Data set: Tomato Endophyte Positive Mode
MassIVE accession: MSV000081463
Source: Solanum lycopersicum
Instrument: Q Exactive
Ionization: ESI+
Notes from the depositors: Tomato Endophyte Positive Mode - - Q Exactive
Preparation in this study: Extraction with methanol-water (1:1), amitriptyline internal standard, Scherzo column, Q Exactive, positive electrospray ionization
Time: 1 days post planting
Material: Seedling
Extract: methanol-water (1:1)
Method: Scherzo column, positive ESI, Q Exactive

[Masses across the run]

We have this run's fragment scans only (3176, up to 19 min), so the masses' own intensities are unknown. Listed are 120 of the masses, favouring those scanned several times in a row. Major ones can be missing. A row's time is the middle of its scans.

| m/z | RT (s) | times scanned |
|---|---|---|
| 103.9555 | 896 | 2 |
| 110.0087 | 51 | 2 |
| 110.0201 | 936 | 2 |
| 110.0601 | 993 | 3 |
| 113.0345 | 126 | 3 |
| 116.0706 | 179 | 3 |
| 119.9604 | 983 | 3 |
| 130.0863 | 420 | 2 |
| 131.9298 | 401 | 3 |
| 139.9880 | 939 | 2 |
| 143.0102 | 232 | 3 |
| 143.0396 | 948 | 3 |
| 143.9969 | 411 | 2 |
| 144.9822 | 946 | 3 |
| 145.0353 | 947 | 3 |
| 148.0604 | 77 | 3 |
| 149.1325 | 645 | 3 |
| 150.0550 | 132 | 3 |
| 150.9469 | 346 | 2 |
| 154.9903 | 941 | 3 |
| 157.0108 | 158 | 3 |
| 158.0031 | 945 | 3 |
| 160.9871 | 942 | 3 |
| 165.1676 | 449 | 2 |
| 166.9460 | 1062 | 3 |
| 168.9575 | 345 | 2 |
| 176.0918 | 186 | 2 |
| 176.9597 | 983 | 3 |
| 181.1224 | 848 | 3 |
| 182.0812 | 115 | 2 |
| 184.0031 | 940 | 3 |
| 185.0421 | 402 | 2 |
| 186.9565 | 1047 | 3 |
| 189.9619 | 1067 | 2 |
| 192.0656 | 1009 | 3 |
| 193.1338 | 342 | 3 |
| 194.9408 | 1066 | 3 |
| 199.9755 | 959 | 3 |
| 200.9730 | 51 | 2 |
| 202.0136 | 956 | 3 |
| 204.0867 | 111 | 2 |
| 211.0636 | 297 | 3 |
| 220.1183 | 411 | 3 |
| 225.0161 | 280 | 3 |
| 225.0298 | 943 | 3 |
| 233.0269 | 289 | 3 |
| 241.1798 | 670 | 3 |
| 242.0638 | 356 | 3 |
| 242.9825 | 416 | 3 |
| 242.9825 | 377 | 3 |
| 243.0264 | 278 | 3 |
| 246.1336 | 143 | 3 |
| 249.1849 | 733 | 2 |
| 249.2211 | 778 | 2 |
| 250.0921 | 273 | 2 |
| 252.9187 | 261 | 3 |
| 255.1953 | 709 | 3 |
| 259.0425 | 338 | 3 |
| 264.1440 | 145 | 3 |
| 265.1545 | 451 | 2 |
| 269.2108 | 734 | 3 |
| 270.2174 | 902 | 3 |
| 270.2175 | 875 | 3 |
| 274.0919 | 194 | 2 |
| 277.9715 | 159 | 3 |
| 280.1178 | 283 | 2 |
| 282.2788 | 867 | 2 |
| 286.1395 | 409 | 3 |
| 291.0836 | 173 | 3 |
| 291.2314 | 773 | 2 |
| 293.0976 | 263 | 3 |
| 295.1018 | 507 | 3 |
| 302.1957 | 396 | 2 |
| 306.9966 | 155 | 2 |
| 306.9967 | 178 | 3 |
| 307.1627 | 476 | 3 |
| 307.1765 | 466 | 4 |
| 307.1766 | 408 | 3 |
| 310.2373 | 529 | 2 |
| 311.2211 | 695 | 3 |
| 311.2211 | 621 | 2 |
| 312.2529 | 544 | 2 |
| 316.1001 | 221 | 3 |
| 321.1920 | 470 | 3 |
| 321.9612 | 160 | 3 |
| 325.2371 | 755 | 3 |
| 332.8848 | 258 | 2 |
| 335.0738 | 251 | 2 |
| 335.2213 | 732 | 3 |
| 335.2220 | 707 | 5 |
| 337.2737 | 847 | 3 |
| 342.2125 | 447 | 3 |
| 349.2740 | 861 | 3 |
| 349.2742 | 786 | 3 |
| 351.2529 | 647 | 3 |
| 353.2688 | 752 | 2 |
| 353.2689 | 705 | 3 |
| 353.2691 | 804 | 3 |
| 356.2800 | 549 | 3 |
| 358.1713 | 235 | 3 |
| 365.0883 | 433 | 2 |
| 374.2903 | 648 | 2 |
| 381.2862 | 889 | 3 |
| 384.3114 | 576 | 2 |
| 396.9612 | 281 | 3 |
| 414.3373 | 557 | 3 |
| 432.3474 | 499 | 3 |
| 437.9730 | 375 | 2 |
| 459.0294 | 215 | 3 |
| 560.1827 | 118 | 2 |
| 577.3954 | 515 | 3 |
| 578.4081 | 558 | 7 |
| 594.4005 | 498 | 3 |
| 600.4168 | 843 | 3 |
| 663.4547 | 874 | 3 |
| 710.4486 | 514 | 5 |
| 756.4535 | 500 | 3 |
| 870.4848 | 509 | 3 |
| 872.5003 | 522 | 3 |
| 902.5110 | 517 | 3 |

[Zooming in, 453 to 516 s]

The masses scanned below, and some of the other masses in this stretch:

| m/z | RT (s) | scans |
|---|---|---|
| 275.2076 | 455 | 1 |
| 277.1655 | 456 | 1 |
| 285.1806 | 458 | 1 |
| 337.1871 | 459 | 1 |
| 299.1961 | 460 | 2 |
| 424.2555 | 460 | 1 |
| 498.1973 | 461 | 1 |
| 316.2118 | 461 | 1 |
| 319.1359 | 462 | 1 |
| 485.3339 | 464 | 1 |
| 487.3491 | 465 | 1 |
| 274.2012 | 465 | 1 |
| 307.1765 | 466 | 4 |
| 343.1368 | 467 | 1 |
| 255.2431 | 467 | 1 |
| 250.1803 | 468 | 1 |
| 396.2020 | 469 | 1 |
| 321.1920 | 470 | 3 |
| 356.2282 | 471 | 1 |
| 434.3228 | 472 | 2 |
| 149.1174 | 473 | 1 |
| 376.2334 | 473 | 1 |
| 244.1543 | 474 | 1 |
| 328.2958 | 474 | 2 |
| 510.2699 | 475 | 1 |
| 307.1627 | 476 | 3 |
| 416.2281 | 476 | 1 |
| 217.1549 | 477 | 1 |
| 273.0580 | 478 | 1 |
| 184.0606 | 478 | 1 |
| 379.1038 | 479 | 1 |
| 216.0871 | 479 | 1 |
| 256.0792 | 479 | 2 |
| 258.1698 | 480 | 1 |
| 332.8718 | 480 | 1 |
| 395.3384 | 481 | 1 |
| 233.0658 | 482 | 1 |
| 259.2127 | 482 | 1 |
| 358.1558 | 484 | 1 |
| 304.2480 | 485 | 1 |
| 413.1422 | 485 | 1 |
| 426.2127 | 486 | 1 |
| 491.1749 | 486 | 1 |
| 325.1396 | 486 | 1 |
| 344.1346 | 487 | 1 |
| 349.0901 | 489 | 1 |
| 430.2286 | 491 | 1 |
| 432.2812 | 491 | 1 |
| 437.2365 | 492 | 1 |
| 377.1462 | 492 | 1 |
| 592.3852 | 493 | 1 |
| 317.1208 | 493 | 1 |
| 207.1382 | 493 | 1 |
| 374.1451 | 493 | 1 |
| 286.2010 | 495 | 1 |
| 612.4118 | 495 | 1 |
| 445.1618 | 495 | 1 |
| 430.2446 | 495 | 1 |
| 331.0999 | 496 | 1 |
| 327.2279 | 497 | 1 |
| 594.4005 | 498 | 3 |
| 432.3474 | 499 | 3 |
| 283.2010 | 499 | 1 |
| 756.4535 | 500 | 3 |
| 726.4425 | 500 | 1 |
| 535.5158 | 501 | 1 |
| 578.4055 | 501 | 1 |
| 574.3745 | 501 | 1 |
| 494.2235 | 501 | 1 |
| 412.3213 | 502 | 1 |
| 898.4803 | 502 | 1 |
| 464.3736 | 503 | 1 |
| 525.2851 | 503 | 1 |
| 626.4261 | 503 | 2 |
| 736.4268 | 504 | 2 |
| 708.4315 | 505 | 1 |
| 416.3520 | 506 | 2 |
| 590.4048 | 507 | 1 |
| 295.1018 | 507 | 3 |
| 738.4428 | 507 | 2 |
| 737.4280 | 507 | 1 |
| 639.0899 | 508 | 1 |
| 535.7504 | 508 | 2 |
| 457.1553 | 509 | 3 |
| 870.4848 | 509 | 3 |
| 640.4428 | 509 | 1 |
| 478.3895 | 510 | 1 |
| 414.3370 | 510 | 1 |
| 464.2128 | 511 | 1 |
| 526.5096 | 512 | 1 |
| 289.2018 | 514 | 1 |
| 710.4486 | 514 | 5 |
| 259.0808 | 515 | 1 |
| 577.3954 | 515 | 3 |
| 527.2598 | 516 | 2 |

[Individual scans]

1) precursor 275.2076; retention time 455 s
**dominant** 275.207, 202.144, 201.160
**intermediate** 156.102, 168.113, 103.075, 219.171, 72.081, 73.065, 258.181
Ion C12H27N4O3+, likely [M+H]+ of C12H26N4O3; structure open. Class: Carboxylic acids and derivatives.
Peak assignments: 275.207 C12H27N4O3+ precursor; 258.181 C12H24N3O3+ loss of NH3; 219.171 C10H23N2O3+ loss of C2H4N2; 202.144 C10H20NO3+ loss of C2H7N3; 201.160 C10H21N2O2+ loss of C2H6N2O; 156.102 C8H14NO2+; 103.075 C5H11O2+; 73.065 C4H9O+; 72.081 C4H10N+

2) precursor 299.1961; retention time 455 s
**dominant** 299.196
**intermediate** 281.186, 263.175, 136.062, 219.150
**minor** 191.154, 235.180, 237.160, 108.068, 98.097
Best formula C15H26N2O4 as [M+H]+; not identified further.
Peak assignments: 299.196 C15H27N2O4+ precursor; 281.186 C15H25N2O3+ loss of H2O; 263.175 C15H23N2O2+ loss of 2 H2O; 237.160 C13H21N2O2+ loss of C2H6O2; 235.180 C14H23N2O+ loss of CH2O2 + H2O; 219.150 C13H19N2O+; 191.154 C12H19N2+; 98.097 C6H12N+

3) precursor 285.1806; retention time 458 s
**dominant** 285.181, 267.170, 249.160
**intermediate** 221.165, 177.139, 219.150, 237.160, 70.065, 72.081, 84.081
Ion C14H25N2O4+, likely [M+H]+ of C14H24N2O4; structure open.
Peak assignments: 285.181 C14H25N2O4+ precursor; 267.170 C14H23N2O3+ loss of H2O; 249.160 C14H21N2O2+ loss of 2 H2O; 237.160 C13H21N2O2+ loss of CH4O2; 221.165 C13H21N2O+ loss of CH2O2 + H2O; 219.150 C13H19N2O+; 177.139 C11H17N2+; 84.081 C5H10N+; 72.081 C4H10N+; 70.065 C4H8N+
Ranked candidates for C14H24N2O4 [M+H]+: 16% CC(C)(C)CCc1cn2c(n1)C(O)C(O)C(O)C2CO; 3% CCCCCCc1cnc(C(O)C(O)C(O)CO)cn1 (in silico); 81% other

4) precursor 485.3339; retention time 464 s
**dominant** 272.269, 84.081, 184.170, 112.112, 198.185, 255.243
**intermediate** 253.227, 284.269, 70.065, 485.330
Ion formula probably C24H45N4O6+. The call may need more than this one scan.
Peak assignments: 485.330 C24H45N4O6+ precursor; 284.269 C16H34N3O+; 272.269 C15H34N3O+; 255.243 C15H31N2O+; 253.227 C15H29N2O+; 198.185 C12H24NO+; 184.170 C11H22NO+; 112.112 C7H14N+; 84.081 C5H10N+; 70.065 C4H8N+
Ranked candidates for C24H44N4O6 [M+H]+: 29% CCCCCCCCCCCCCC(=O)NCC(=O)NC(C)C(=O)NC(CCC(N)=O)C(=O)O; 71% other

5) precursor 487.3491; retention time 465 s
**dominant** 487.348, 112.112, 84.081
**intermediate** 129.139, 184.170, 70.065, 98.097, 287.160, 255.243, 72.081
Formula candidates: C24H47N4O6+ 0.68. The first would be C24H46N4O6 as [M+H]+. If C24H47N4O6+: assigned ions: 287.160 C13H23N2O5+, 255.243 C15H31N2O+, 184.170 C11H22NO+, 129.139 C7H17N2+, 112.112 C7H14N+, 98.097 C6H12N+, 84.081 C5H10N+, 72.081 C4H10N+, 70.065 C4H8N+. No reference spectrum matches.

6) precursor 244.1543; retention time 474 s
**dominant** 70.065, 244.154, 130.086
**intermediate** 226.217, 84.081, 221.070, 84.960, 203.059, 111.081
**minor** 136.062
Ion formula probably C12H22NO4+.
Peak assignments: 244.154 C12H22NO4+ precursor; 130.086 C6H12NO2+; 111.081 C7H11O+; 84.081 C5H10N+; 70.065 C4H8N+

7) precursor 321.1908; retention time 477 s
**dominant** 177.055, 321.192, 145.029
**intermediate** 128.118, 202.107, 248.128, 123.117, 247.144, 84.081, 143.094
Ion C16H25N4O3+, likely [M+H]+ of C16H24N4O3; structure open. Class: Cinnamic acids and derivatives.
Peak assignments: 321.192 C16H25N4O3+ precursor; 248.128 C14H18NO3+ loss of C2H7N3; 247.144 C14H19N2O2+ loss of C2H6N2O; 177.055 C10H9O3+; 145.029 C9H5O2+; 128.118 C6H14N3+; 123.117 C9H15+; 84.081 C5H10N+
Ranked candidates for C16H24N4O3 [M+H]+: 9% CNC(=N)NCCCCNC(=O)C=Cc1ccc(O)c(OC)c1 (in silico); 5% COc1cc(C=CC(=O)NCCCCCNC(=N)N)ccc1O (in silico); 86% other

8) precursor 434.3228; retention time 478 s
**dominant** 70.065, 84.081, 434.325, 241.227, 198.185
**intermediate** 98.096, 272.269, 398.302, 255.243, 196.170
Ion C21H44N3O6+, likely [M+H]+ of C21H43N3O6; structure open.
Peak assignments: 434.325 C21H44N3O6+ precursor; 398.302 C21H40N3O4+ loss of 2 H2O; 272.269 C15H34N3O+; 255.243 C15H31N2O+; 241.227 C14H29N2O+; 198.185 C12H24NO+; 196.170 C12H22NO+; 98.096 C6H12N+; 84.081 C5H10N+; 70.065 C4H8N+

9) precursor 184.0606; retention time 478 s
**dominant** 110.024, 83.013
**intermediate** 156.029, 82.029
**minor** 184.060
The ion is C8H10NO4+.
Peak assignments: 184.060 C8H10NO4+ precursor; 156.029 C6H6NO4+ loss of C2H4; 110.024 C5H4NO2+ loss of C3H6O2; 83.013 C4H3O2+; 82.029 C4H4NO+

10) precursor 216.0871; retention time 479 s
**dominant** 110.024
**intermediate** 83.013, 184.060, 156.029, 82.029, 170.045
Ion C9H14NO5+, likely [M+H]+ of C9H13NO5; structure open.
Peak assignments: 184.060 C8H10NO4+ loss of CH4O; 170.045 C7H8NO4+ loss of C2H6O; 156.029 C6H6NO4+ loss of C3H8O; 110.024 C5H4NO2+; 83.013 C4H3O2+; 82.029 C4H4NO+

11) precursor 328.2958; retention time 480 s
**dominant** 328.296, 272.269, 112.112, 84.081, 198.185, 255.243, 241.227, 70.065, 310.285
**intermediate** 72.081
Ion formula probably C18H38N3O2+.
Peak assignments: 328.296 C18H38N3O2+ precursor; 310.285 C18H36N3O+ loss of H2O; 272.269 C15H34N3O+ loss of C3H4O; 255.243 C15H31N2O+ loss of C3H7NO; 241.227 C14H29N2O+ loss of C4H9NO; 198.185 C12H24NO+; 112.112 C7H14N+; 84.081 C5H10N+; 72.081 C4H10N+; 70.065 C4H8N+

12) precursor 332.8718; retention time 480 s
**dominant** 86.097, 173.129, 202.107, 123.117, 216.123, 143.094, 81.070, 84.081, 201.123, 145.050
By mass alone: 123.117 C9H15+, 86.097 C5H12N+, 84.081 C5H10N+, 81.070 C6H9+. No confident formula. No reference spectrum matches.

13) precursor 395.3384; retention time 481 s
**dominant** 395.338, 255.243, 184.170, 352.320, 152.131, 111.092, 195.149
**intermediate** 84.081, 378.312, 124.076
Ion C22H43N4O2+, likely [M+H]+ of C22H42N4O2; structure open.
Peak assignments: 395.338 C22H43N4O2+ precursor; 378.312 C22H40N3O2+ loss of NH3; 255.243 C15H31N2O+; 195.149 C11H19N2O+; 184.170 C11H22NO+; 124.076 C7H10NO+; 111.092 C6H11N2+; 84.081 C5H10N+

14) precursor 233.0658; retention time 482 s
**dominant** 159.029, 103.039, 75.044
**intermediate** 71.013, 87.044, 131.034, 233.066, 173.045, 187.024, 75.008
The ion is C9H13O7+.
Peak assignments: 233.066 C9H13O7+ precursor; 187.024 C7H7O6+ loss of C2H6O; 173.045 C7H9O5+ loss of C2H4O2; 159.029 C6H7O5+ loss of C3H6O2; 131.034 C5H7O4+; 103.039 C4H7O3+; 87.044 C4H7O2+; 75.044 C3H7O2+; 75.008 C2H3O3+; 71.013 C3H3O2+

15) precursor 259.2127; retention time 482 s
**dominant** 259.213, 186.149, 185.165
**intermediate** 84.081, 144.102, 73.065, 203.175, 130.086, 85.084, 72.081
The ion is C12H27N4O2+.
Peak assignments: 259.213 C12H27N4O2+ precursor; 203.175 C10H23N2O2+ loss of C2H4N2; 186.149 C10H20NO2+ loss of C2H7N3; 185.165 C10H21N2O+ loss of C2H6N2O; 144.102 C7H14NO2+; 130.086 C6H12NO2+; 84.081 C5H10N+; 73.065 C4H9O+; 72.081 C4H10N+

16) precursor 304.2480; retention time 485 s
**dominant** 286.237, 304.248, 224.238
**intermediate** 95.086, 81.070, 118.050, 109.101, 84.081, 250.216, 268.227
Ion C16H34NO4+, likely [M+H]+ of C16H33NO4; structure open.
Peak assignments: 304.248 C16H34NO4+ precursor; 286.237 C16H32NO3+ loss of H2O; 268.227 C16H30NO2+ loss of 2 H2O; 250.216 C16H28NO+ loss of 3 H2O; 224.238 C15H30N+ loss of CH4O4; 118.050 C4H8NO3+; 109.101 C8H13+; 95.086 C7H11+; 84.081 C5H10N+; 81.070 C6H9+

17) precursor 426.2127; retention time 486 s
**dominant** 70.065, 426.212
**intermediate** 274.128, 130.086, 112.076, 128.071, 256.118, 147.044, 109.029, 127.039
Ion formula probably C21H32NO8+.
Peak assignments: 426.212 C21H32NO8+ precursor; 274.128 C12H20NO6+; 256.118 C12H18NO5+; 147.044 C9H7O2+; 130.086 C6H12NO2+; 128.071 C6H10NO2+; 127.039 C6H7O3+; 112.076 C6H10NO+; 109.029 C6H5O2+; 70.065 C4H8N+

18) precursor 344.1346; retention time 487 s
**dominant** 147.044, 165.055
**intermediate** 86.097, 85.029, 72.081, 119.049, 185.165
The ion is C15H22NO8+. Class: Organooxygen compounds.
Peak assignments: 165.055 C9H9O3+; 147.044 C9H7O2+; 119.049 C8H7O+; 85.029 C4H5O2+

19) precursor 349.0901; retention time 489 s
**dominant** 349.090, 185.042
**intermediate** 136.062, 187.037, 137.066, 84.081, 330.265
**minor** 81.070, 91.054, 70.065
Precursor loses C6H10O5 to 187.037. By mass alone: 136.062 C5H6N5+, 91.054 C7H7+, 84.081 C5H10N+, 81.070 C6H9+, 70.065 C4H8N+. No confident formula. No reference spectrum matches.

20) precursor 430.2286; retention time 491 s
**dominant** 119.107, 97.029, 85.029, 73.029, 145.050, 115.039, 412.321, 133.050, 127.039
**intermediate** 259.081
Ion C17H36NO11+, likely [M+NH4]+ of C17H32O11; structure open.
Peak assignments: 145.050 C6H9O4+; 133.050 C5H9O4+; 127.039 C6H7O3+; 119.107 C6H15O2+; 115.039 C5H7O3+; 97.029 C5H5O2+; 85.029 C4H5O2+; 73.029 C3H5O2+

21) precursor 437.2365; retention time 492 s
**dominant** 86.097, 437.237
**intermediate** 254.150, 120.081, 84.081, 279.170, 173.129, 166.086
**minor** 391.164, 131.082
Ion C21H33N4O6+, likely [M+H]+ of C21H32N4O6; structure open. Class: Polypeptides.
Peak assignments: 437.237 C21H33N4O6+ precursor; 279.170 C15H23N2O3+; 254.150 C12H20N3O3+; 173.129 C8H17N2O2+; 166.086 C9H12NO2+; 131.082 C5H11N2O2+; 120.081 C8H10N+; 86.097 C5H12N+; 84.081 C5H10N+

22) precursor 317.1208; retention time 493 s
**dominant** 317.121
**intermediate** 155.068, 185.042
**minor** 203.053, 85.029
Ion C12H22NaO8+, likely [M+Na]+ of C12H22O8; structure open.
Peak assignments: 317.121 C12H22NaO8+ precursor; 203.053 C6H12NaO6+; 185.042 C6H10NaO5+; 155.068 C6H12NaO3+; 85.029 C4H5O2+

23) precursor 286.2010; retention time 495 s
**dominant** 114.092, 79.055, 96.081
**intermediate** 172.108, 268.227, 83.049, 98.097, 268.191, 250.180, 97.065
The ion is C15H28NO4+.
Peak assignments: 268.191 C15H26NO3+ loss of H2O; 250.180 C15H24NO2+ loss of 2 H2O; 114.092 C6H12NO+; 98.097 C6H12N+; 97.065 C6H9O+; 96.081 C6H10N+; 83.049 C5H7O+; 79.055 C6H7+

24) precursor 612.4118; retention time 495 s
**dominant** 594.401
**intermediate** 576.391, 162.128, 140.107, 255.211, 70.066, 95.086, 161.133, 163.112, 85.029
Ion formula probably C33H58NO9+.
Peak assignments: 594.401 C33H56NO8+ loss of H2O; 576.391 C33H54NO7+ loss of 2 H2O; 255.211 C19H27+; 163.112 C11H15O+; 162.128 C11H16N+; 161.133 C12H17+; 140.107 C8H14NO+; 95.086 C7H11+; 85.029 C4H5O2+; 70.066 C4H8N+

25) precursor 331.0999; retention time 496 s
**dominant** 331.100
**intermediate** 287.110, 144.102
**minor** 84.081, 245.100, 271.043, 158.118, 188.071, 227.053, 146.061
Precursor loses CO2 to 287.110, C3H2O3 to 245.100. By mass alone: 144.102 C7H14NO2+, 84.081 C5H10N+. No confident formula. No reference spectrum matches.

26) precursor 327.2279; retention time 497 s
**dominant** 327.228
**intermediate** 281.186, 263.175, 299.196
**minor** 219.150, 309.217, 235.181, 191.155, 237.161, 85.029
Ion formula probably C17H31N2O4+.
Peak assignments: 327.228 C17H31N2O4+ precursor; 309.217 C17H29N2O3+ loss of H2O; 299.196 C15H27N2O4+ loss of C2H4; 281.186 C15H25N2O3+ loss of C2H6O; 263.175 C15H23N2O2+; 237.161 C13H21N2O2+ loss of C4H10O2; 235.181 C14H23N2O+ loss of C3H8O3; 191.155 C12H19N2+; 85.029 C4H5O2+

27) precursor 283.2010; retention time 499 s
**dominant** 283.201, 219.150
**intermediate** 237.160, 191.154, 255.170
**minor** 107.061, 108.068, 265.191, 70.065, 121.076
Formula C15H26N2O3 ([M+H]+), rings plus double bonds: 4. No structure assigned.
Peak assignments: 283.201 C15H27N2O3+ precursor; 265.191 C15H25N2O2+ loss of H2O; 255.170 C13H23N2O3+ loss of C2H4; 237.160 C13H21N2O2+ loss of C2H6O; 219.150 C13H19N2O+; 191.154 C12H19N2+ loss of C3H8O3; 121.076 C7H9N2+; 107.061 C6H7N2+; 70.065 C4H8N+

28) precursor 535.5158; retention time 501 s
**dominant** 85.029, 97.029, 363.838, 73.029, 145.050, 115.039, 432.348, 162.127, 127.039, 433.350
By mass alone: 162.127 C11H16N+, 145.050 C6H9O4+, 127.039 C6H7O3+, 115.039 C5H7O3+, 97.029 C5H5O2+, 85.029 C4H5O2+, 73.029 C3H5O2+. No confident formula. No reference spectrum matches.

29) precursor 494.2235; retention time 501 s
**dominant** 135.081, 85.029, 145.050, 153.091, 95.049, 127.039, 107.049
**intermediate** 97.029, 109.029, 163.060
Ion C21H36NO12+, likely [M+NH4]+ of C21H32O12; structure open.
Peak assignments: 163.060 C6H11O5+; 153.091 C9H13O2+; 145.050 C6H9O4+; 135.081 C9H11O+; 127.039 C6H7O3+; 109.029 C6H5O2+; 107.049 C7H7O+; 97.029 C5H5O2+; 95.049 C6H7O+; 85.029 C4H5O2+

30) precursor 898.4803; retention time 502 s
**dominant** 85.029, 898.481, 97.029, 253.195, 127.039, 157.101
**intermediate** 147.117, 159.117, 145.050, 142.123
The ion is C45H72NO17+. Class: Steroids and steroid derivatives.
Peak assignments: 898.481 C45H72NO17+ precursor; 253.195 C19H25+; 159.117 C12H15+; 157.101 C12H13+; 147.117 C11H15+; 145.050 C6H9O4+; 142.123 C8H16NO+; 127.039 C6H7O3+; 97.029 C5H5O2+; 85.029 C4H5O2+

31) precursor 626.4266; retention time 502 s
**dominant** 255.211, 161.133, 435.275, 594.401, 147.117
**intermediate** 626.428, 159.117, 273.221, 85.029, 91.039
Ion C34H60NO9+, likely [M+H]+ of C34H59NO9; structure open. Class: Steroids and steroid derivatives.
Peak assignments: 626.428 C34H60NO9+ precursor; 594.401 C33H56NO8+ loss of CH4O; 435.275 C25H39O6+; 273.221 C19H29O+; 255.211 C19H27+; 161.133 C12H17+; 159.117 C12H15+; 147.117 C11H15+; 91.039 C3H7O3+; 85.029 C4H5O2+

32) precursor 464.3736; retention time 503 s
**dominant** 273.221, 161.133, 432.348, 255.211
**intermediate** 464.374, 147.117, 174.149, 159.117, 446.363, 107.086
The ion is C28H50NO4+. Class: Steroids and steroid derivatives.
Peak assignments: 464.374 C28H50NO4+ precursor; 446.363 C28H48NO3+ loss of H2O; 432.348 C27H46NO3+ loss of CH4O; 273.221 C19H29O+; 255.211 C19H27+; 174.149 C9H20NO2+; 161.133 C12H17+; 159.117 C12H15+; 147.117 C11H15+; 107.086 C8H11+

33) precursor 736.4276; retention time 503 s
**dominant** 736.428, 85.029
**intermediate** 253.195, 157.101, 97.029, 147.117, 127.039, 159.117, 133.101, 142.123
The ion is C39H62NO12+. Class: Steroids and steroid derivatives.
Peak assignments: 736.428 C39H62NO12+ precursor; 253.195 C19H25+; 159.117 C12H15+; 157.101 C12H13+; 147.117 C11H15+; 142.123 C8H16NO+; 133.101 C10H13+; 127.039 C6H7O3+; 97.029 C5H5O2+; 85.029 C4H5O2+

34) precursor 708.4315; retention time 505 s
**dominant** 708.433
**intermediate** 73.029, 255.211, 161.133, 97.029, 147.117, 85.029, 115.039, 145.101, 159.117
Ion C38H62NO11+, likely [M+H]+ of C38H61NO11; structure open. Class: Steroids and steroid derivatives.
Peak assignments: 708.433 C38H62NO11+ precursor; 255.211 C19H27+; 161.133 C12H17+; 159.117 C12H15+; 147.117 C11H15+; 145.101 C11H13+; 115.039 C5H7O3+; 97.029 C5H5O2+; 85.029 C4H5O2+; 73.029 C3H5O2+

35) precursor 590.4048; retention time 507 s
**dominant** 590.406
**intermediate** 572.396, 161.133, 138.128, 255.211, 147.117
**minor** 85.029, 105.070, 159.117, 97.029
The ion is C34H56NO7+. Class: Steroids and steroid derivatives.
Peak assignments: 590.406 C34H56NO7+ precursor; 572.396 C34H54NO6+ loss of H2O; 255.211 C19H27+; 161.133 C12H17+; 159.117 C12H15+; 147.117 C11H15+; 138.128 C9H16N+; 105.070 C8H9+; 97.029 C5H5O2+; 85.029 C4H5O2+

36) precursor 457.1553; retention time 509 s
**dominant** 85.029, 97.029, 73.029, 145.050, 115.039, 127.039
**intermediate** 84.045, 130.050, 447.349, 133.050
The ion is C17H29O14+. Class: Organooxygen compounds.
Peak assignments: 145.050 C6H9O4+; 133.050 C5H9O4+; 127.039 C6H7O3+; 115.039 C5H7O3+; 97.029 C5H5O2+; 85.029 C4H5O2+; 73.029 C3H5O2+

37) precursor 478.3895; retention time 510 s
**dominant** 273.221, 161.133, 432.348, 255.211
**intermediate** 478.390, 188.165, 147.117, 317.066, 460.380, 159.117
The ion is C29H52NO4+. Class: Steroids and steroid derivatives.
Peak assignments: 478.390 C29H52NO4+ precursor; 460.380 C29H50NO3+ loss of H2O; 432.348 C27H46NO3+ loss of C2H6O; 273.221 C19H29O+; 255.211 C19H27+; 188.165 C10H22NO2+; 161.133 C12H17+; 159.117 C12H15+; 147.117 C11H15+

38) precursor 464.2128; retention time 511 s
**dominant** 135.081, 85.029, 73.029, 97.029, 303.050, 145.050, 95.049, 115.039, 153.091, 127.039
Ion C20H34NO11+, likely [M+NH4]+ of C20H30O11; structure open.
Peak assignments: 153.091 C9H13O2+; 145.050 C6H9O4+; 135.081 C9H11O+; 127.039 C6H7O3+; 115.039 C5H7O3+; 97.029 C5H5O2+; 95.049 C6H7O+; 85.029 C4H5O2+; 73.029 C3H5O2+

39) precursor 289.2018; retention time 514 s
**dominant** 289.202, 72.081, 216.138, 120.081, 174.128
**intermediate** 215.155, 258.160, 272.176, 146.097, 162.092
Level 4: C16H24N4O | [M+H]+.
Peak assignments: 289.202 C16H25N4O+ precursor; 272.176 C16H22N3O+ loss of NH3; 258.160 C15H20N3O+ loss of CH5N; 216.138 C14H18NO+ loss of C2H7N3; 215.155 C14H19N2+ loss of C2H6N2O; 174.128 C12H16N+; 162.092 C10H12NO+; 146.097 C10H12N+; 120.081 C8H10N+; 72.081 C4H10N+

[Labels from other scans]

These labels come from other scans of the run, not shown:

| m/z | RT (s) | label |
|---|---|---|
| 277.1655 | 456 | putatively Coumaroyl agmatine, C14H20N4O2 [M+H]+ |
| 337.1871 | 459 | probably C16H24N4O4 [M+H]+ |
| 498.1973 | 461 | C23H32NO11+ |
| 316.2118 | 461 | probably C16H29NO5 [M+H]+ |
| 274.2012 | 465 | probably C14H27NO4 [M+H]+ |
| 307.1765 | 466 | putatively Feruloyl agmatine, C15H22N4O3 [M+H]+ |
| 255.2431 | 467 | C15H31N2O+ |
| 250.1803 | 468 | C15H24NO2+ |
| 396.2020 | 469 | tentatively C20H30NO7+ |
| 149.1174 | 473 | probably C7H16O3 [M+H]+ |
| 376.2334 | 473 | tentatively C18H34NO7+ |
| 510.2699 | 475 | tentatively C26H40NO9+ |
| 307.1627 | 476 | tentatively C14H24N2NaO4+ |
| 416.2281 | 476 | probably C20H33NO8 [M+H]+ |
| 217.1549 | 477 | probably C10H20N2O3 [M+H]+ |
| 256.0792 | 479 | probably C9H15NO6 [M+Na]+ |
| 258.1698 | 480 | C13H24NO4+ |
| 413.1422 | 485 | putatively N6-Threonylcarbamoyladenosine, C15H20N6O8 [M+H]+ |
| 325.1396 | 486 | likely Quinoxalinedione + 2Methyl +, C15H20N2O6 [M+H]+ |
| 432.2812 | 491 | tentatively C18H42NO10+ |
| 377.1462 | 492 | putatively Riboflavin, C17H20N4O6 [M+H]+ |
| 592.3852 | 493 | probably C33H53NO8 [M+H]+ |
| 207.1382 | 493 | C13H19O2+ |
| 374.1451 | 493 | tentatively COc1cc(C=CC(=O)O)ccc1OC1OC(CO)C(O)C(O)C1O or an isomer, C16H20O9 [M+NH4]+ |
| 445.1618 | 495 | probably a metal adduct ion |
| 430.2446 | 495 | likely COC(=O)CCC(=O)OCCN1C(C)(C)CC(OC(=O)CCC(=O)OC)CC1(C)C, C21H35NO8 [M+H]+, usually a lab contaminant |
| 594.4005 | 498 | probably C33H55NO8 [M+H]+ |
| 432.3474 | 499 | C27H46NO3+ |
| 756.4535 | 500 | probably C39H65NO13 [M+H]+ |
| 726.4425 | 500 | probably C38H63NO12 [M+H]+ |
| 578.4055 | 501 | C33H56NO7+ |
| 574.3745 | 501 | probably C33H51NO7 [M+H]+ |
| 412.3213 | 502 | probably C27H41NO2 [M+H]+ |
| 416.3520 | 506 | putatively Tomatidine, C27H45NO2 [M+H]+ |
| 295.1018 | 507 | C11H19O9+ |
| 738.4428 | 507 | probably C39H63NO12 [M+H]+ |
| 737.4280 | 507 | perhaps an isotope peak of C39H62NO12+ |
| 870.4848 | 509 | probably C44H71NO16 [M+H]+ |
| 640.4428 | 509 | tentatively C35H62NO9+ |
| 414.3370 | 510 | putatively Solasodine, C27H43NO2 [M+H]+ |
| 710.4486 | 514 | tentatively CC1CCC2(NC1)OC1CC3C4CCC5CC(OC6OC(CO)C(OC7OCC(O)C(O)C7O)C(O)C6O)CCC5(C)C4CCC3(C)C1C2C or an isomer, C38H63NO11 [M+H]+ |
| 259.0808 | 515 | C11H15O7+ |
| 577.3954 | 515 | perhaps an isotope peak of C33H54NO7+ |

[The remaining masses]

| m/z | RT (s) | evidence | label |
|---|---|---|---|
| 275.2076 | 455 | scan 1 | probably C12H26N4O3 [M+H]+ |
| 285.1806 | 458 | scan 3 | probably C14H24N2O4 [M+H]+ |
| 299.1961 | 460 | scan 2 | probably C15H26N2O4 [M+H]+ |
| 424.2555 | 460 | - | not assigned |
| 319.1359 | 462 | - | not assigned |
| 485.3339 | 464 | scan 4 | tentatively C24H45N4O6+ |
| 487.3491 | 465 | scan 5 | not assigned |
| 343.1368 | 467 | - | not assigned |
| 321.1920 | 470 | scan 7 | probably C16H24N4O3 [M+H]+ |
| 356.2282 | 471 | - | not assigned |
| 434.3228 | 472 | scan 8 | probably C21H43N3O6 [M+H]+ |
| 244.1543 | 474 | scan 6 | tentatively C12H22NO4+ |
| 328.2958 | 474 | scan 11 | tentatively C18H38N3O2+ |
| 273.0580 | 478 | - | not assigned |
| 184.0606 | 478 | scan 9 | C8H10NO4+ |
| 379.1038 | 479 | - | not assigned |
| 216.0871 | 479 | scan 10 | probably C9H13NO5 [M+H]+ |
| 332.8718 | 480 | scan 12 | not assigned |
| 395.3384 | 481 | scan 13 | probably C22H42N4O2 [M+H]+ |
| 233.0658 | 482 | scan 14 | C9H13O7+ |
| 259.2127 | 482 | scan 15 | C12H27N4O2+ |
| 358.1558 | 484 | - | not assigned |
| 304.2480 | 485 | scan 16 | probably C16H33NO4 [M+H]+ |
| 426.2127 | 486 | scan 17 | tentatively C21H32NO8+ |
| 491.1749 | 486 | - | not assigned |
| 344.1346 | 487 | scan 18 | C15H22NO8+ |
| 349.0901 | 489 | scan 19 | not assigned |
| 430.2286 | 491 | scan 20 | probably C17H32O11 [M+NH4]+ |
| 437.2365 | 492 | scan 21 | probably C21H32N4O6 [M+H]+ |
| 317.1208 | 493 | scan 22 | probably C12H22O8 [M+Na]+ |
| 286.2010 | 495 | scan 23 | C15H28NO4+ |
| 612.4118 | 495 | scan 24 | tentatively C33H58NO9+ |
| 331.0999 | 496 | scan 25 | not assigned |
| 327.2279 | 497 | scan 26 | tentatively C17H31N2O4+ |
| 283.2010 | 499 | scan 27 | probably C15H26N2O3 [M+H]+ |
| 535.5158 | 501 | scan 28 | not assigned |
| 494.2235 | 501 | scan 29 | probably C21H32O12 [M+NH4]+ |
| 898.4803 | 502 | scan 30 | C45H72NO17+ |
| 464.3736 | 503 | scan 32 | C28H50NO4+ |
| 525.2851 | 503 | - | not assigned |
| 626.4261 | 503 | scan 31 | probably C34H59NO9 [M+H]+ |
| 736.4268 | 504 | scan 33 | C39H62NO12+ |
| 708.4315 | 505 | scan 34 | probably C38H61NO11 [M+H]+ |
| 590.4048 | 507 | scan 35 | C34H56NO7+ |
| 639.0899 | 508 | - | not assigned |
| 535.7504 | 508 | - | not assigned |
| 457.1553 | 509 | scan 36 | C17H29O14+ |
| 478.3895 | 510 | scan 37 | C29H52NO4+ |
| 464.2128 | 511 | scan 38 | probably C20H30O11 [M+NH4]+ |
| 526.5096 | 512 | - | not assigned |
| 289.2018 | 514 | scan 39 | probably C16H24N4O [M+H]+ |
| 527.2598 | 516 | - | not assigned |